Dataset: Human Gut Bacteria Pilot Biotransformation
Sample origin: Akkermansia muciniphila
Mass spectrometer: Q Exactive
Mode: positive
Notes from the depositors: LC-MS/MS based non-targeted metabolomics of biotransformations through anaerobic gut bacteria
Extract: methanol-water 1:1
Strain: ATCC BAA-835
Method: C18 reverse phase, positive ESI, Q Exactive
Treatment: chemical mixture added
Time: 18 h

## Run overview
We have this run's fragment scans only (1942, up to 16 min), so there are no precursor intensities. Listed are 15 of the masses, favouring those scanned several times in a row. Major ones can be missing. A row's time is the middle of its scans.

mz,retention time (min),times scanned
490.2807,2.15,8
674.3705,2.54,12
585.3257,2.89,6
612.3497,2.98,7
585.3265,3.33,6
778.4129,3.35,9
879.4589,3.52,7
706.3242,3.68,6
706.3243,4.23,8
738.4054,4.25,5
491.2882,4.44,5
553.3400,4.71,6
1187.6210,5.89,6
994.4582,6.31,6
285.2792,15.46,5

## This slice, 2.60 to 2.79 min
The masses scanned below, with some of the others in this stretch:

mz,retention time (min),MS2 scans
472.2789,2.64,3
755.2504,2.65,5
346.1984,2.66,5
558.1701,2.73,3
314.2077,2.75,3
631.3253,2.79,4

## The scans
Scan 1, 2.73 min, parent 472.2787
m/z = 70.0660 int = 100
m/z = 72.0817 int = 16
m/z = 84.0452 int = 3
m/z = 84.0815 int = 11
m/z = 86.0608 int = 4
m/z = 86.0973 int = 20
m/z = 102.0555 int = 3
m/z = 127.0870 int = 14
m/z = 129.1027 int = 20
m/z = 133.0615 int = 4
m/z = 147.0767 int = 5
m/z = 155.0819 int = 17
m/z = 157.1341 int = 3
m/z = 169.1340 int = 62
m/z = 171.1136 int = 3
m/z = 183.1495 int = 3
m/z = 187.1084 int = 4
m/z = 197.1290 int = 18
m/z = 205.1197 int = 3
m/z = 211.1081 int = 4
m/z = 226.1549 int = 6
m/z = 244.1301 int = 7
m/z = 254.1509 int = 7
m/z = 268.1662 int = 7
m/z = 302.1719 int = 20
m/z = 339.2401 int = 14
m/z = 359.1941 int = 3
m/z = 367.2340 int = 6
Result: Likely formula C21H37N5O7 ([M+H]+, ion C21H38N5O7+). Confidence 0.78.
Ranked candidates for C21H37N5O7 [M+H]+:
  CC(C)CC(N)C(=O)NCC(=O)N1CCCC1C(=O)NC(C(=O)NC(CO)C(=O)O)C(C)C (in silico): 0.06
  CCC(C)C(N)C(=O)NCC(=O)N1CCCC1C(=O)NC(C(=O)NC(CO)C(=O)O)C(C)C (in silico): 0.04
  none of these: 0.90
Fragment ions:
  70.0660 C4H8N+
  72.0817 C4H10N+
  84.0815 C5H10N+
  86.0973 C5H12N+
  127.0870 C6H11N2O+
  129.1027 C6H13N2O+
  133.0615 C4H9N2O3+
  147.0767 C5H11N2O3+
  155.0819 C7H11N2O2+
  169.1340 C9H17N2O+
  197.1290 C10H17N2O2+
  211.1081 C10H15N2O3+
  226.1549 C11H20N3O2+
  244.1301 C10H18N3O4+
  254.1509 C12H20N3O3+
  268.1662 C13H22N3O3+
  302.1719 C13H24N3O5+
  339.2401 C17H31N4O3+
  367.2340 C18H31N4O4+

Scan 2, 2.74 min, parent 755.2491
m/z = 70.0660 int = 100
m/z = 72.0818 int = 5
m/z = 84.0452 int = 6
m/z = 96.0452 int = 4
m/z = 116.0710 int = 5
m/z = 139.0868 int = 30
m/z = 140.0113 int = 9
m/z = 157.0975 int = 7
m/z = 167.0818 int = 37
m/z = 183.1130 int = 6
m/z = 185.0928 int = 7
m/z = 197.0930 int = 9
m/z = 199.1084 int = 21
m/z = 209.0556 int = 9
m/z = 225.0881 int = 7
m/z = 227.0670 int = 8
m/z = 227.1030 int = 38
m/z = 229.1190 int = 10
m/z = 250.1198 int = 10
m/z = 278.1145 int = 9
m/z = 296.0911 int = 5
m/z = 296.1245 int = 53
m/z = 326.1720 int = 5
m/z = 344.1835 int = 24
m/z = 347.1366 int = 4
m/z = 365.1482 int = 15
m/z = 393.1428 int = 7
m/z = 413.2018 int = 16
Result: Best ion formula, uncertain: C27H44N6O17P+. Confidence 0.53.
Fragment ions:
  70.0660 C4H8N+
  72.0818 C4H10N+
  84.0452 C4H6NO+
  96.0452 C5H6NO+
  116.0710 C5H10NO2+
  140.0113 C2H7NO4P+
  185.0928 C8H13N2O3+
  197.0930 C9H13N2O3+
  199.1084 C9H15N2O3+
  225.0881 C10H13N2O4+
  227.0670 C9H11N2O5+
  229.1190 C10H17N2O4+
  250.1198 C12H16N3O3+
  278.1145 C13H16N3O4+
  296.1245 C13H18N3O5+
  326.1720 C15H24N3O5+
  347.1366 C16H19N4O5+
  365.1482 C14H26N2O7P+

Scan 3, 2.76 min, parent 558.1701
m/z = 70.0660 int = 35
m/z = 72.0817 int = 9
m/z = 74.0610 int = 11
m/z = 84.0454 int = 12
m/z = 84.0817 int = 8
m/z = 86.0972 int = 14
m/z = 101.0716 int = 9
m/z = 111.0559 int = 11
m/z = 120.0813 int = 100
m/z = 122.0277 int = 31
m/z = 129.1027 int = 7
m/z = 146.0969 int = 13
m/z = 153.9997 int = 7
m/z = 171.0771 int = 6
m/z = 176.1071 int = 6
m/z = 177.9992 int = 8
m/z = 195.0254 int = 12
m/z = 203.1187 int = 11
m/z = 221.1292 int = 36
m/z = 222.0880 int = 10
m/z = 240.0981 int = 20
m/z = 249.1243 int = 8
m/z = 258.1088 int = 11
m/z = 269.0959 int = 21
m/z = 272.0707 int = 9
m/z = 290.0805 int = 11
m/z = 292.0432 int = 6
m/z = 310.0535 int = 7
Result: Likely formula C22H31N5O8S2 ([M+H]+, ion C22H32N5O8S2+). Confidence 0.79.
Ranked candidates for C22H31N5O8S2 [M+H]+:
  CC(O)C1NC(=O)C(CO)NC(=O)C(N)CSSCC(C(=O)O)NC(=O)C(Cc2ccccc2)NC1=O (in silico): 0.10
  none of these: 0.90
Fragment ions:
  70.0660 C4H8N+
  72.0817 C4H10N+
  74.0610 C3H8NO+
  84.0454 C4H6NO+
  84.0817 C5H10N+
  86.0972 C5H12N+
  101.0716 C4H9N2O+
  111.0559 C5H7N2O+
  120.0813 C8H10N+
  122.0277 C3H8NO2S+
  129.1027 C6H13N2O+
  146.0969 C10H12N+
  171.0771 C7H11N2O3+
  176.1071 C11H14NO+
  203.1187 C12H15N2O+
  221.1292 C12H17N2O2+
  222.0880 C10H12N3O3+
  240.0981 C10H14N3O4+
  249.1243 C13H17N2O3+
  258.1088 C10H16N3O5+
  269.0959 C12H17N2O3S+
  310.0535 C9H16N3O5S2+

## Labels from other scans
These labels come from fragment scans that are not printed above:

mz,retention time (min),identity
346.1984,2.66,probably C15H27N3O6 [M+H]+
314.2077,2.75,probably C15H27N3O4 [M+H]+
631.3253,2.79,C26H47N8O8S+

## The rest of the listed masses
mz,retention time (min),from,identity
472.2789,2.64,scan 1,probably C21H37N5O7 [M+H]+
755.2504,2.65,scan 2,tentatively C27H44N6O17P+
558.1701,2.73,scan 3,probably C22H31N5O8S2 [M+H]+